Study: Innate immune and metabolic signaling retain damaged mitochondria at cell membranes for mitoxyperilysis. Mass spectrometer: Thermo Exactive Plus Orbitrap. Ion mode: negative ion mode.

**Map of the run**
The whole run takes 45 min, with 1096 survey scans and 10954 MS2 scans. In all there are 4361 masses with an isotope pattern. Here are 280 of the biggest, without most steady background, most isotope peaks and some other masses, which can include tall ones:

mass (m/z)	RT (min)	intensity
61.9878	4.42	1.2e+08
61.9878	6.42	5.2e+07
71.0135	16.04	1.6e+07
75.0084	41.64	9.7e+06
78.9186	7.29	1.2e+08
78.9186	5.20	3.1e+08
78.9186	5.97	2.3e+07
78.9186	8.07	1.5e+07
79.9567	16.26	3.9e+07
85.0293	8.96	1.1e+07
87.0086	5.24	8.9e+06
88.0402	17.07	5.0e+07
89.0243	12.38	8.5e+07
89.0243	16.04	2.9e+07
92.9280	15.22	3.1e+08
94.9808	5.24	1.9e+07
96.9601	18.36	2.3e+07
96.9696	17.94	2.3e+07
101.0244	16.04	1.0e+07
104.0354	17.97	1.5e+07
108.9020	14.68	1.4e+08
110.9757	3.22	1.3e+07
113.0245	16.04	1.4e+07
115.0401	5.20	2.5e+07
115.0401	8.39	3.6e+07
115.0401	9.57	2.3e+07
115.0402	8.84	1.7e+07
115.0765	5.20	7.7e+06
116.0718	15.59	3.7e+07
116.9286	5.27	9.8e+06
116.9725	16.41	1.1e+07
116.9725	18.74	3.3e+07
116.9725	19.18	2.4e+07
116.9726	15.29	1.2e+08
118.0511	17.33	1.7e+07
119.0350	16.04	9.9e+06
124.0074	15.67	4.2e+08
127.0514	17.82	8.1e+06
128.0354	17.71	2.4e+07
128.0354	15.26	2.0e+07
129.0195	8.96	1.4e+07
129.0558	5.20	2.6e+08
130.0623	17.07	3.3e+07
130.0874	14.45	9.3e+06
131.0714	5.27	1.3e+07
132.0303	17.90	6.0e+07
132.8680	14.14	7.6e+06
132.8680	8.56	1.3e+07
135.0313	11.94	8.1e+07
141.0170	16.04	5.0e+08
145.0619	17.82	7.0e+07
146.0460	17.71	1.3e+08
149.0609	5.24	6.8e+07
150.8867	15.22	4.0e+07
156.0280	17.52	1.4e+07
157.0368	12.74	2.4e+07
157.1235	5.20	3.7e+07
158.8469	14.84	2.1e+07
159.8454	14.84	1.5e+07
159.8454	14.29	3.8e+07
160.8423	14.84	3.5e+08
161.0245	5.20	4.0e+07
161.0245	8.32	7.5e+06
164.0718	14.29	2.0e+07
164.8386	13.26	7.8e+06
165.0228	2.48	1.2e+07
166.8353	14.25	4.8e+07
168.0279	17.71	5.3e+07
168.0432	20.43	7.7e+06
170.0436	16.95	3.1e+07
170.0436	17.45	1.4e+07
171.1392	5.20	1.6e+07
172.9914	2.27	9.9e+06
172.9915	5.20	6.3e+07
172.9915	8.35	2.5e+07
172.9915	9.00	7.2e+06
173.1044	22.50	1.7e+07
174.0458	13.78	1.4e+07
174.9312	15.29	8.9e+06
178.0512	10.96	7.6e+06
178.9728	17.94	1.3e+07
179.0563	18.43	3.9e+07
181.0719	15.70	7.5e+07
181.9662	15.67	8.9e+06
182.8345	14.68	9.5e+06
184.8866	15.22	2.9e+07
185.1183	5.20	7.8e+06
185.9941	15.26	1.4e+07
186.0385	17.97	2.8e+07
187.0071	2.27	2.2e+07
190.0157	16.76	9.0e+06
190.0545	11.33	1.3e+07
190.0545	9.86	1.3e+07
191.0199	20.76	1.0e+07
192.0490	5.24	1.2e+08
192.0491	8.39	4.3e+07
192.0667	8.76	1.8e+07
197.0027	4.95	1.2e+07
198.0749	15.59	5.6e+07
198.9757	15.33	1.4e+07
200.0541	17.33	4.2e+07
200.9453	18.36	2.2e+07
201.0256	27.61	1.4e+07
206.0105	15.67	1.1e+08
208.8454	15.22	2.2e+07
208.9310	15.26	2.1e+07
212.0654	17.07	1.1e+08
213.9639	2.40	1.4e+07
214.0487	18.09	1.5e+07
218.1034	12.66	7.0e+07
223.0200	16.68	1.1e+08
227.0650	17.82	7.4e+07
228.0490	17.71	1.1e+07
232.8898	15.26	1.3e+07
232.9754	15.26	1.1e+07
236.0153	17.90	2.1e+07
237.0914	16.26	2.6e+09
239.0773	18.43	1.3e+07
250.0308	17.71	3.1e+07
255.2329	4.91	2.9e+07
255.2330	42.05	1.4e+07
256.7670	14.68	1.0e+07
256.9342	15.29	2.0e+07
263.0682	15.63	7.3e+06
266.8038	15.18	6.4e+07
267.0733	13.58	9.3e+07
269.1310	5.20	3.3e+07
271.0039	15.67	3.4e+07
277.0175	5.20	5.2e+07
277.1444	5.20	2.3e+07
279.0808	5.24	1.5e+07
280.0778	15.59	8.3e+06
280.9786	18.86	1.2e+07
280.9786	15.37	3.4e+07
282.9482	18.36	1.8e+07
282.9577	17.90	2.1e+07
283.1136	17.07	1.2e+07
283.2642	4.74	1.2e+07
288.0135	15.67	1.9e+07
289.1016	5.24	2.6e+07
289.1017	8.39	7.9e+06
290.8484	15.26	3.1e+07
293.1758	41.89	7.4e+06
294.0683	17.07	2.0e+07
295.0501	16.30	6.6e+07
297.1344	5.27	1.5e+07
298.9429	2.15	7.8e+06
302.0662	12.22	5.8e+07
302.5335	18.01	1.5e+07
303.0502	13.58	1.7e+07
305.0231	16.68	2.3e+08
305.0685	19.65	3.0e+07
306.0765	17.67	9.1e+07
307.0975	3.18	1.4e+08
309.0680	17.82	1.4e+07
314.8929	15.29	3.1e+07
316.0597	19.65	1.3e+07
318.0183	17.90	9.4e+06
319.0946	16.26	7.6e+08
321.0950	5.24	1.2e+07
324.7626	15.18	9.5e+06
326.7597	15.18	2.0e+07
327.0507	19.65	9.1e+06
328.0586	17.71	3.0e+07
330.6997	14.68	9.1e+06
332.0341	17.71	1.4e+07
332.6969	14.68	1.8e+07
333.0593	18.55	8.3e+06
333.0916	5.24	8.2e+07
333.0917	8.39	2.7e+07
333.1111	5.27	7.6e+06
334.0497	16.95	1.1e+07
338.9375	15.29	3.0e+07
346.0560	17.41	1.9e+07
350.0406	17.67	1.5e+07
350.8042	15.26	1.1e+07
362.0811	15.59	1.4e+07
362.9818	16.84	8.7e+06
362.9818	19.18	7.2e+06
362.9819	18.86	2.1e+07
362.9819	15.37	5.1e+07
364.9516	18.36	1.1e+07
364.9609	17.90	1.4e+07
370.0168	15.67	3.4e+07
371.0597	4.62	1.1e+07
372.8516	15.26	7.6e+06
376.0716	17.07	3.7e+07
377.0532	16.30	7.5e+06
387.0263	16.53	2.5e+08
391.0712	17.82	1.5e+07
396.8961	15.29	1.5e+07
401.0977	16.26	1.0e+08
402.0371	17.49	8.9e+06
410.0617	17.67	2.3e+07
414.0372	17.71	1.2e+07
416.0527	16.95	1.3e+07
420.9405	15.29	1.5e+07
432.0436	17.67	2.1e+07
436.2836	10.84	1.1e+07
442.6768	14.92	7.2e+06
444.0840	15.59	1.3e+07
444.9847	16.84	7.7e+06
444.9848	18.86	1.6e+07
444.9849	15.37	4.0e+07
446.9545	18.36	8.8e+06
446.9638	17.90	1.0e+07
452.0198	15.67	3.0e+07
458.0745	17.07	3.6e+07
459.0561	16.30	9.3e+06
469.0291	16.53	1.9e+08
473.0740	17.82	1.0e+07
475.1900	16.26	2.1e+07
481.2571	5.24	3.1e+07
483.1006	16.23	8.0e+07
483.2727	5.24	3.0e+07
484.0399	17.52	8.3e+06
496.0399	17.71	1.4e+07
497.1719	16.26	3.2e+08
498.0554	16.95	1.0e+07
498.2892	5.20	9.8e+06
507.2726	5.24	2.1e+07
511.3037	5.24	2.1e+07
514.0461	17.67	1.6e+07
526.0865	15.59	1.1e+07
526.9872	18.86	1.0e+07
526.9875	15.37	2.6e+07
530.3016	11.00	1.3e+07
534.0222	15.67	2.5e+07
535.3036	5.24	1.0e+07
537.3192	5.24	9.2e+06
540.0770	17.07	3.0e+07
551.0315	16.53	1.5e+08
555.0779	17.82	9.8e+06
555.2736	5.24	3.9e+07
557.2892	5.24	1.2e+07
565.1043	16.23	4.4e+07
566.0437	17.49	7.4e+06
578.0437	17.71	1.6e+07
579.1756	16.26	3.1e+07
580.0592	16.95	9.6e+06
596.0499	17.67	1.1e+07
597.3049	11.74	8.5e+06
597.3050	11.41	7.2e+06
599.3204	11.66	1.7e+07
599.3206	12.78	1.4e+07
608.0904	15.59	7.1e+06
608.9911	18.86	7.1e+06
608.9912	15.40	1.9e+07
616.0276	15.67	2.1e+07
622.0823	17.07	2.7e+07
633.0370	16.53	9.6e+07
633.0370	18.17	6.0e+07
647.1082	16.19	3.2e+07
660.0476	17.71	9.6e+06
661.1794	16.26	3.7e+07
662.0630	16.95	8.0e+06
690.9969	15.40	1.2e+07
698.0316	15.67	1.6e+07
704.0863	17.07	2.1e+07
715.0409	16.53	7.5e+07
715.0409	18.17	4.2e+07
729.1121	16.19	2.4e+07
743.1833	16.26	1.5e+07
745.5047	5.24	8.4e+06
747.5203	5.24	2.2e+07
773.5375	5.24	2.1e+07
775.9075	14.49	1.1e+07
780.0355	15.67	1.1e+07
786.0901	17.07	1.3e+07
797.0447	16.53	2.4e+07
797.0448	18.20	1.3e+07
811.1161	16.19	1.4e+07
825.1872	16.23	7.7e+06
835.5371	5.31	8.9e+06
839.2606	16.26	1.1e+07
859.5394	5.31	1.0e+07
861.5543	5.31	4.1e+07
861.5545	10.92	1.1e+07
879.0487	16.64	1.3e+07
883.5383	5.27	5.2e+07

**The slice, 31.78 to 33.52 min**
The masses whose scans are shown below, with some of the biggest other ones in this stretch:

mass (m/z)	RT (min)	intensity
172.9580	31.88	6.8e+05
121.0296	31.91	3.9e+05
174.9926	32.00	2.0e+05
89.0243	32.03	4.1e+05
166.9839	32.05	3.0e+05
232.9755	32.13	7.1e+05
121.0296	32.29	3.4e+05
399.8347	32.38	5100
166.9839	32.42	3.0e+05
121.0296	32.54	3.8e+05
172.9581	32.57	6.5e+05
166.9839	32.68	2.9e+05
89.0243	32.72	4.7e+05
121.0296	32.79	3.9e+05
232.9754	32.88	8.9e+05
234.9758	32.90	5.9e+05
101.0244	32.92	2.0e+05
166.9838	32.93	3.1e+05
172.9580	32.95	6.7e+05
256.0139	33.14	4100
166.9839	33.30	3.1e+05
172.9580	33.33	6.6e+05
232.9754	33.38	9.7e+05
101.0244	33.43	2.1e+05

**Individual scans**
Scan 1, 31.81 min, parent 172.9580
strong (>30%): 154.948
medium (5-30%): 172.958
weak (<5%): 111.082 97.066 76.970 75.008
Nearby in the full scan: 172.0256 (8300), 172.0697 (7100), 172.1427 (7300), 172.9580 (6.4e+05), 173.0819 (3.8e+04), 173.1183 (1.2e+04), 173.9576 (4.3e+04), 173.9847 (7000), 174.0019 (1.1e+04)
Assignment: Likely inorganic or metal-containing ion. (p = 0.80)

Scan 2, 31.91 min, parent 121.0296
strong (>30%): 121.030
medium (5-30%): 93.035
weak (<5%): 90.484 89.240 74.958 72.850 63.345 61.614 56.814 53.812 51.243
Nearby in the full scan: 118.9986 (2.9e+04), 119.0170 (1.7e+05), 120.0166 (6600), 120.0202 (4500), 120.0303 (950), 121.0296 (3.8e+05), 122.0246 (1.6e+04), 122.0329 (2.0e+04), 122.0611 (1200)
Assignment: The ion is C7H5O2-. This scan alone may not settle the call.

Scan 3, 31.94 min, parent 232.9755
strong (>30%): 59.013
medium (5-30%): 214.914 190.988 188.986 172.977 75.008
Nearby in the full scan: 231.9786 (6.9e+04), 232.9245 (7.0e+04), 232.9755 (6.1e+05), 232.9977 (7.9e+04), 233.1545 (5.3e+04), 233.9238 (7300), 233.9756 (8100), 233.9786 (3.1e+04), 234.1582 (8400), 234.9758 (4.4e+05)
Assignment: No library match. Formula: undetermined. Low-mass fragments fit 75.008 C2H3O3-, 59.013 C2H3O2-.

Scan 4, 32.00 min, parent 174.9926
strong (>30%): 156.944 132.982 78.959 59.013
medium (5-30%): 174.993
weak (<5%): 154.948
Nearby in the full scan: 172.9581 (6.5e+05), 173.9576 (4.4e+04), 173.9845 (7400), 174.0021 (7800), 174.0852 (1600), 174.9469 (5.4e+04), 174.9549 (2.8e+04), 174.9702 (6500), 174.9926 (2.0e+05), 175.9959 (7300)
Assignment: Likely inorganic or metal-containing ion. (p = 0.80)

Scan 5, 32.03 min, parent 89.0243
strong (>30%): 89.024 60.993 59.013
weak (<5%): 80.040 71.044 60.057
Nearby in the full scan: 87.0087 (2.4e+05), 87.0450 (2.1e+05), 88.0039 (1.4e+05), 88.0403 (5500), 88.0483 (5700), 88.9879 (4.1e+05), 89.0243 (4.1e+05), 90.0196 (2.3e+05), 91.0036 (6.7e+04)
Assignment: Ion formula probably C3H5O3-. (p = 0.76) The spectrum may be mixed.
Peak formulas, by exact mass: 59.013 C2H3O2-; 60.993 CHO3-; 89.024 precursor

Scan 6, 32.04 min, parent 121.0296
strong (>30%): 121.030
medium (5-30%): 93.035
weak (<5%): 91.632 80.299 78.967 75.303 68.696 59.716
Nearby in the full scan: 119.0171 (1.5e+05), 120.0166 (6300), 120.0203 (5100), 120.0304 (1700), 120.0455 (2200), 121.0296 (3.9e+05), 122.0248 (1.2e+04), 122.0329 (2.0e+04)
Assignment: Likely formula C7H6O2 ([M-H]-, ion C7H5O2-).

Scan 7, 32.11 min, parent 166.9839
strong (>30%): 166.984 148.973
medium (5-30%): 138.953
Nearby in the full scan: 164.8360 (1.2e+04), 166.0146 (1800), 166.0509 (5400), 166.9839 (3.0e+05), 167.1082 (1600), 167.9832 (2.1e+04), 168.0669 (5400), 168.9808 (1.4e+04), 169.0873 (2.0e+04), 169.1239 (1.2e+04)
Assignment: Likely iron adduct ion: FeC3H11O2S-. This scan alone may not settle the call. (p = 0.80)

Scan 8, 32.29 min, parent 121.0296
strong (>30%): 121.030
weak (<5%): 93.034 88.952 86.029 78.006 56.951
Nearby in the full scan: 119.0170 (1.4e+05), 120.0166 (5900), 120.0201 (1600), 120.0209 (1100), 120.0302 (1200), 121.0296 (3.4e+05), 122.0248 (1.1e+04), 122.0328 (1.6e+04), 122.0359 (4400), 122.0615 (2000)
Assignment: Likely formula C7H6O2 ([M-H]-, ion C7H5O2-).

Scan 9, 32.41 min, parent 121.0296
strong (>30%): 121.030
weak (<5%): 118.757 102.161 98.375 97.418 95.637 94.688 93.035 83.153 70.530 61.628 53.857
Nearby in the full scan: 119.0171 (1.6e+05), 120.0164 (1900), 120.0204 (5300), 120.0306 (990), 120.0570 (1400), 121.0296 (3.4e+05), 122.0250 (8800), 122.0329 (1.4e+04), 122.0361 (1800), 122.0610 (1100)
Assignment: The ion is C7H5O2-. This scan alone may not settle the call.

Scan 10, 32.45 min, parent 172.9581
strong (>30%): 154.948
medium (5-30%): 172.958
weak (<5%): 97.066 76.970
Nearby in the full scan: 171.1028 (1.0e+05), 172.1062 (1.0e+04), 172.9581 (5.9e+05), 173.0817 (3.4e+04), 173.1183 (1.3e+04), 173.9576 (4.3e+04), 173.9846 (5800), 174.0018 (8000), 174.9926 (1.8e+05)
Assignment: Likely inorganic or metal-containing ion. (p = 0.80)

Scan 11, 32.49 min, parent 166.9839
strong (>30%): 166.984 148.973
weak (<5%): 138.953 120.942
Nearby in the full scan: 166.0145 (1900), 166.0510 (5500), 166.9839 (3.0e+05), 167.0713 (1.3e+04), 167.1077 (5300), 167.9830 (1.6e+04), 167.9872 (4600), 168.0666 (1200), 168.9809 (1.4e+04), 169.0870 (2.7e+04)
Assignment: Likely iron adduct ion: FeC3H11O2S-. (p = 0.82)

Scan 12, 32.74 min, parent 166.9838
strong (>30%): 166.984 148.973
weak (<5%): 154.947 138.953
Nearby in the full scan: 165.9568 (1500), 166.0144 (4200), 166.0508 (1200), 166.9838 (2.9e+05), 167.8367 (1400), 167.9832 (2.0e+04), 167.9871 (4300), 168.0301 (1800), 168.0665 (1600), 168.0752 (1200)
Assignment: Likely iron adduct ion: FeC3H11O2S-. This scan alone may not settle the call. (p = 0.80)

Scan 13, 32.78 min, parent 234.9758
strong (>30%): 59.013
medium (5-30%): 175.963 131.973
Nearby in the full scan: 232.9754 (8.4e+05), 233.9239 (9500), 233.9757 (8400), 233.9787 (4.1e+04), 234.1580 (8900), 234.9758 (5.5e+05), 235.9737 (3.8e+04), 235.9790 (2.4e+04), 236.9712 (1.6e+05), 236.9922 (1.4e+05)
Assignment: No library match. Ranked ion formulas (unconfirmed): C6H4ClN2O6- 0.11. Low-mass fragments fit 59.013 C2H3O2-.

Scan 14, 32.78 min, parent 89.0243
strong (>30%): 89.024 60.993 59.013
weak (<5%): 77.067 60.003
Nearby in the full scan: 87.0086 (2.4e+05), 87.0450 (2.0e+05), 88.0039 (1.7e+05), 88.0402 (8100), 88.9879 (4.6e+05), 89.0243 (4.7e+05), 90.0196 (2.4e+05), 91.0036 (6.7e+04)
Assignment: Likely formula C3H6O3 ([M-H]-, ion C3H5O3-). (p = 0.73).
Peak formulas, by exact mass: 59.013 C2H3O2-; 60.993 CHO3-; 89.024 precursor
Structure candidates for C3H6O3 [M-H]-, most likely first: 2-methyloxirane-2,3-diol, CC1(O)OC1O (12%); Methoxyacetic acid, COCC(=O)O (8%); oxetane-2,2-diol, OC1(O)CCO1 (7%); Glyceraldehyde, O=CC(O)CO (6%); something else (67%)

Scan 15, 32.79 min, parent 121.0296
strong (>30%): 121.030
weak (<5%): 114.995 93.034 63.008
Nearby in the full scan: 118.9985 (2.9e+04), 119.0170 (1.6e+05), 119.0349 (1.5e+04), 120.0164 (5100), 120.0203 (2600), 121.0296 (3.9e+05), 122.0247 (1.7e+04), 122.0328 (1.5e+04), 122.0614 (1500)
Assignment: Likely formula C7H6O2 ([M-H]-, ion C7H5O2-).

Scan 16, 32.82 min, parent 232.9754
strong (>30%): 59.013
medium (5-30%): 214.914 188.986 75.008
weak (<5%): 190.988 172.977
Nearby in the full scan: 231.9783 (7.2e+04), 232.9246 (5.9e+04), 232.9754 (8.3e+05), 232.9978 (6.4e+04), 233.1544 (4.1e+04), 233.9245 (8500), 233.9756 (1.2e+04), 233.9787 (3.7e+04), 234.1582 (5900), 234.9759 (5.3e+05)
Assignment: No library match. Formula: undetermined. Low-mass fragments fit 75.008 C2H3O3-, 59.013 C2H3O2-.

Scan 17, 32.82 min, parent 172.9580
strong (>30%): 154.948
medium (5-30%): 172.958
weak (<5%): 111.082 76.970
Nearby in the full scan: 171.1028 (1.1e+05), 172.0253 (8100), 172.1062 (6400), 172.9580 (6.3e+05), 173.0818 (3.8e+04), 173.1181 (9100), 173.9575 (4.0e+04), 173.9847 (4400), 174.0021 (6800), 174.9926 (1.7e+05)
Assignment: Likely inorganic or metal-containing ion. (p = 0.80)

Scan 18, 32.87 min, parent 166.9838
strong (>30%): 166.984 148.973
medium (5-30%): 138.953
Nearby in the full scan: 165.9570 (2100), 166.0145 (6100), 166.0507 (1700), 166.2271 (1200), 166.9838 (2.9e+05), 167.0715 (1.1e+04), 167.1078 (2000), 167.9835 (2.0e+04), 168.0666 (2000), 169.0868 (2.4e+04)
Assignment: Likely iron adduct ion: FeC3H11O2S-. This scan alone may not settle the call. (p = 0.80)

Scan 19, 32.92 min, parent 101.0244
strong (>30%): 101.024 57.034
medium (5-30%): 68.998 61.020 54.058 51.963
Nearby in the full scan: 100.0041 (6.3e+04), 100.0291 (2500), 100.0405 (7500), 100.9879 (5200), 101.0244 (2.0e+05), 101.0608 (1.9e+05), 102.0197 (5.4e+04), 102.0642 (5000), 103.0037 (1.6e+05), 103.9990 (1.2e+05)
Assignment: The ion is C4H5O3-. (p = 1.00).
Peak formulas, by exact mass: 57.034 C3H5O-; 68.998 C3HO2-; 101.024 precursor

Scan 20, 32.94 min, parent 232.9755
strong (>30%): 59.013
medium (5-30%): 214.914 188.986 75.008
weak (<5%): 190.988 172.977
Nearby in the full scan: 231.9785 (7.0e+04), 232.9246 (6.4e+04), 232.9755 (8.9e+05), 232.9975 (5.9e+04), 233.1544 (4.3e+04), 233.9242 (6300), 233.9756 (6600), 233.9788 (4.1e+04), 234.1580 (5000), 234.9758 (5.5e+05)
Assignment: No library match. Formula: undetermined. Low-mass fragments fit 75.008 C2H3O3-, 59.013 C2H3O2-.

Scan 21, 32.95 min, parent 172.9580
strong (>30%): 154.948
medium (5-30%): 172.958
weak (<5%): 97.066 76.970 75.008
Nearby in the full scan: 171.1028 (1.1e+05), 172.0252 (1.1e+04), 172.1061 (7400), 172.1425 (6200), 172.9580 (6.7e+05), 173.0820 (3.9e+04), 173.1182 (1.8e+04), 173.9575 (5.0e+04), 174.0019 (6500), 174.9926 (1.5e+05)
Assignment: Likely inorganic or metal-containing ion. (p = 0.80)

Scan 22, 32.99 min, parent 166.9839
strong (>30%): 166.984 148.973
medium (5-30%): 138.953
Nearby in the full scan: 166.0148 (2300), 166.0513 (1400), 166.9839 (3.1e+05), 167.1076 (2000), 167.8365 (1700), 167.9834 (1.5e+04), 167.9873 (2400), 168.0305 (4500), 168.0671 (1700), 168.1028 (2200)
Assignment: Likely inorganic or metal-containing ion. (p = 0.65)

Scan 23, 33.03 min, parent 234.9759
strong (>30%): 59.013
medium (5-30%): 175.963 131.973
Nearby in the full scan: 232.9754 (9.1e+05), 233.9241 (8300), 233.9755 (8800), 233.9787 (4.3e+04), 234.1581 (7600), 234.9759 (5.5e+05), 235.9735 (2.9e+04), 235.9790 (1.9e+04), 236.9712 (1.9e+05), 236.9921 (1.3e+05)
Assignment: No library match. Ranked ion formulas (unconfirmed): C6H4ClN2O6- 0.18. Low-mass fragments fit 59.013 C2H3O2-.

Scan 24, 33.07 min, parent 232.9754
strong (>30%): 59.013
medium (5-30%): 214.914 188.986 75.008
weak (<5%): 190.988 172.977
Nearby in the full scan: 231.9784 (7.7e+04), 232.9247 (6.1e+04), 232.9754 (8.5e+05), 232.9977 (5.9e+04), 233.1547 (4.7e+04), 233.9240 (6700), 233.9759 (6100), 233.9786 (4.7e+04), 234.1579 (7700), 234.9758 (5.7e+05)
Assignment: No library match. Formula: undetermined. Low-mass fragments fit 75.008 C2H3O3-, 59.013 C2H3O2-.

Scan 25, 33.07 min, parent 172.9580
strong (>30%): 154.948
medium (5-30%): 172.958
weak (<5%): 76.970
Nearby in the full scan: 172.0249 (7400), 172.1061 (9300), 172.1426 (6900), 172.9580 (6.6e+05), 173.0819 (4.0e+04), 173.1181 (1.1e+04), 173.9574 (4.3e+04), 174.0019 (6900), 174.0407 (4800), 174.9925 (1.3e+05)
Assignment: Likely inorganic or metal-containing ion. (p = 0.80)

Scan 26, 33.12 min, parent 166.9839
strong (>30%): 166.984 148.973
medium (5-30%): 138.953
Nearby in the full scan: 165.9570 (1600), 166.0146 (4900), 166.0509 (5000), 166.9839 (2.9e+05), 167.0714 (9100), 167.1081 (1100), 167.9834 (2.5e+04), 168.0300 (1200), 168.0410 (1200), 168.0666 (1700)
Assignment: Likely iron adduct ion: FeC3H11O2S-. This scan alone may not settle the call. (p = 0.80)

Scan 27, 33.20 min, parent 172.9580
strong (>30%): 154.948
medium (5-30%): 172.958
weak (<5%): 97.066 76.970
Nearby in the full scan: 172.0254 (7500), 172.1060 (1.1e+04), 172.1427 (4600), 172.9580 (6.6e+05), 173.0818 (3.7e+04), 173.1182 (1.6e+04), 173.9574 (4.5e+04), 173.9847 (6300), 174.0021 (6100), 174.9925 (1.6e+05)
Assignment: Likely inorganic or metal-containing ion. (p = 0.80)

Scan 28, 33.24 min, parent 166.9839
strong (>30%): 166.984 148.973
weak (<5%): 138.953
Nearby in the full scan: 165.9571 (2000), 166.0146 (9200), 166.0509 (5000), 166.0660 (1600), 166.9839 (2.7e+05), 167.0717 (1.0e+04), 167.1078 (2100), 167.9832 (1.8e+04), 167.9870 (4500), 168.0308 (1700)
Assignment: Likely iron adduct ion: FeC3H11O2S-. This scan alone may not settle the call. (p = 0.80)

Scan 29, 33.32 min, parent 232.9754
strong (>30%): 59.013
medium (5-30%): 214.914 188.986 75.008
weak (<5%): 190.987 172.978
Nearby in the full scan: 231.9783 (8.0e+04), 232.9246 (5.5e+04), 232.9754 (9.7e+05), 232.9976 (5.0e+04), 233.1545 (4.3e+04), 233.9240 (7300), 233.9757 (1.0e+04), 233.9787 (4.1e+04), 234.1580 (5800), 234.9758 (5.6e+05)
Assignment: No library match. Formula: undetermined. Low-mass fragments fit 75.008 C2H3O3-, 59.013 C2H3O2-.

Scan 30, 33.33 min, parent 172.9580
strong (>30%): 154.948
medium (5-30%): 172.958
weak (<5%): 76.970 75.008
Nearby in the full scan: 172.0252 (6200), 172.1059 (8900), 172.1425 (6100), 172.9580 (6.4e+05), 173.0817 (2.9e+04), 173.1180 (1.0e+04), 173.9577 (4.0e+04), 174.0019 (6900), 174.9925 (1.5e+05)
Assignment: Likely inorganic or metal-containing ion. (p = 0.80)

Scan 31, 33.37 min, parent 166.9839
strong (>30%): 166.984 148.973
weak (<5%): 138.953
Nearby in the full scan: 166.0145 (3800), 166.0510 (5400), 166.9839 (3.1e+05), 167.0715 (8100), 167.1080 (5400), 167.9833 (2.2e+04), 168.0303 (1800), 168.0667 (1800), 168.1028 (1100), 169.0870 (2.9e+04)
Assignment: Likely iron adduct ion: FeC3H11O2S-. This scan alone may not settle the call. (p = 0.80)

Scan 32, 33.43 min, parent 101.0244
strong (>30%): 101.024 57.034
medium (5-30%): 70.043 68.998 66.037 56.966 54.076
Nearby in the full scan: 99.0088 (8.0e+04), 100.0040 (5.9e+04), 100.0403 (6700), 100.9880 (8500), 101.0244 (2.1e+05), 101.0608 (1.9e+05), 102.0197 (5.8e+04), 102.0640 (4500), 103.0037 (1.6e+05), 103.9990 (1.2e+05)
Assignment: The ion is C4H5O3-. (p = 1.00).
Peak formulas, by exact mass: 57.034 C3H5O-; 68.998 C3HO2-; 101.024 precursor

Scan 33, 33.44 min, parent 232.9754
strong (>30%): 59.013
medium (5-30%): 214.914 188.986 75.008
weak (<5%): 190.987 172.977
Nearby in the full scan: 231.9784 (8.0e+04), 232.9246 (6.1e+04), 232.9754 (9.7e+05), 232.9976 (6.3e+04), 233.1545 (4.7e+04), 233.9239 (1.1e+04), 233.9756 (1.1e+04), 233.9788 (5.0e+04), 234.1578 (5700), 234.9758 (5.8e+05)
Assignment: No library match. Formula: undetermined. Low-mass fragments fit 75.008 C2H3O3-, 59.013 C2H3O2-.

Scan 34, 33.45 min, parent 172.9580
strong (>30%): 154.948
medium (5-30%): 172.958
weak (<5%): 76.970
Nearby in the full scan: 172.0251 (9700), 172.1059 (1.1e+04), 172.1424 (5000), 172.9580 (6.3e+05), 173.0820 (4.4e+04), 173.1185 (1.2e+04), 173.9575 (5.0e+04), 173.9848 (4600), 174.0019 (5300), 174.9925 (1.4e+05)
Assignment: Likely inorganic or metal-containing ion. (p = 0.80)

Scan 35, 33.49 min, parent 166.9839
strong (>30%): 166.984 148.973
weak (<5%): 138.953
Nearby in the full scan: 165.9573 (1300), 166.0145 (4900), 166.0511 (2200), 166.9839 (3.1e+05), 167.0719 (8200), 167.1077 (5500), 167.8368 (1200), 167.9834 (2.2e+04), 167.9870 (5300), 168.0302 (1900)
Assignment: Likely inorganic or metal-containing ion. (p = 0.65)

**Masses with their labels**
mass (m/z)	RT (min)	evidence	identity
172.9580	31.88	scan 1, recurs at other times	probably an inorganic or metal-containing ion (perhaps background, or a peak's tail)
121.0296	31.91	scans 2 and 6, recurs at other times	probably C7H6O2 [M-H]- (perhaps background, or a peak's tail)
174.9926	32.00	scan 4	probably an inorganic or metal-containing ion
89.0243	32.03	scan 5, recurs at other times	tentatively C3H5O3- (the spectrum may be mixed) (perhaps background, or a peak's tail)
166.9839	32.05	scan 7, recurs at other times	probably an iron adduct ion (perhaps background, or a peak's tail)
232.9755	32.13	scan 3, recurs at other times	no label (perhaps background, or a peak's tail)
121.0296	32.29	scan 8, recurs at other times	probably C7H6O2 [M-H]- (perhaps background, or a peak's tail)
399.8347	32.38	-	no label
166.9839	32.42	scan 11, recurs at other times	probably an iron adduct ion (perhaps background, or a peak's tail)
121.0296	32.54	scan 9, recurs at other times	probably C7H5O2- (perhaps background, or a peak's tail)
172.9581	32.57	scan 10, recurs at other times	probably an inorganic or metal-containing ion (perhaps background, or a peak's tail)
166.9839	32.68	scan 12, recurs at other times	probably an iron adduct ion (perhaps background, or a peak's tail)
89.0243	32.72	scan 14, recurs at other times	probably C3H6O3 [M-H]- (perhaps background, or a peak's tail)
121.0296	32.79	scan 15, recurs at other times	probably C7H6O2 [M-H]- (perhaps background, or a peak's tail)
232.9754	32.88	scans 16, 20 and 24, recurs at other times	no label (perhaps background, or a peak's tail)
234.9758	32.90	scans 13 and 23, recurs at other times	no label (perhaps background, or a peak's tail)
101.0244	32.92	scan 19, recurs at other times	C4H5O3- (perhaps background, or a peak's tail)
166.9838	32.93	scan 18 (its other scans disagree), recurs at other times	probably an iron adduct ion (perhaps background, or a peak's tail)
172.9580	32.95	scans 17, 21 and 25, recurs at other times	probably an inorganic or metal-containing ion (perhaps background, or a peak's tail)
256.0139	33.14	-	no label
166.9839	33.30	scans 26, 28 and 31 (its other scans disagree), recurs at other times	probably an iron adduct ion (perhaps background, or a peak's tail)
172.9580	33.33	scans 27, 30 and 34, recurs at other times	probably an inorganic or metal-containing ion (perhaps background, or a peak's tail)
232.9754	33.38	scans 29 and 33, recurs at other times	no label (perhaps background, or a peak's tail)
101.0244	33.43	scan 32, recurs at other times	C4H5O3- (perhaps background, or a peak's tail)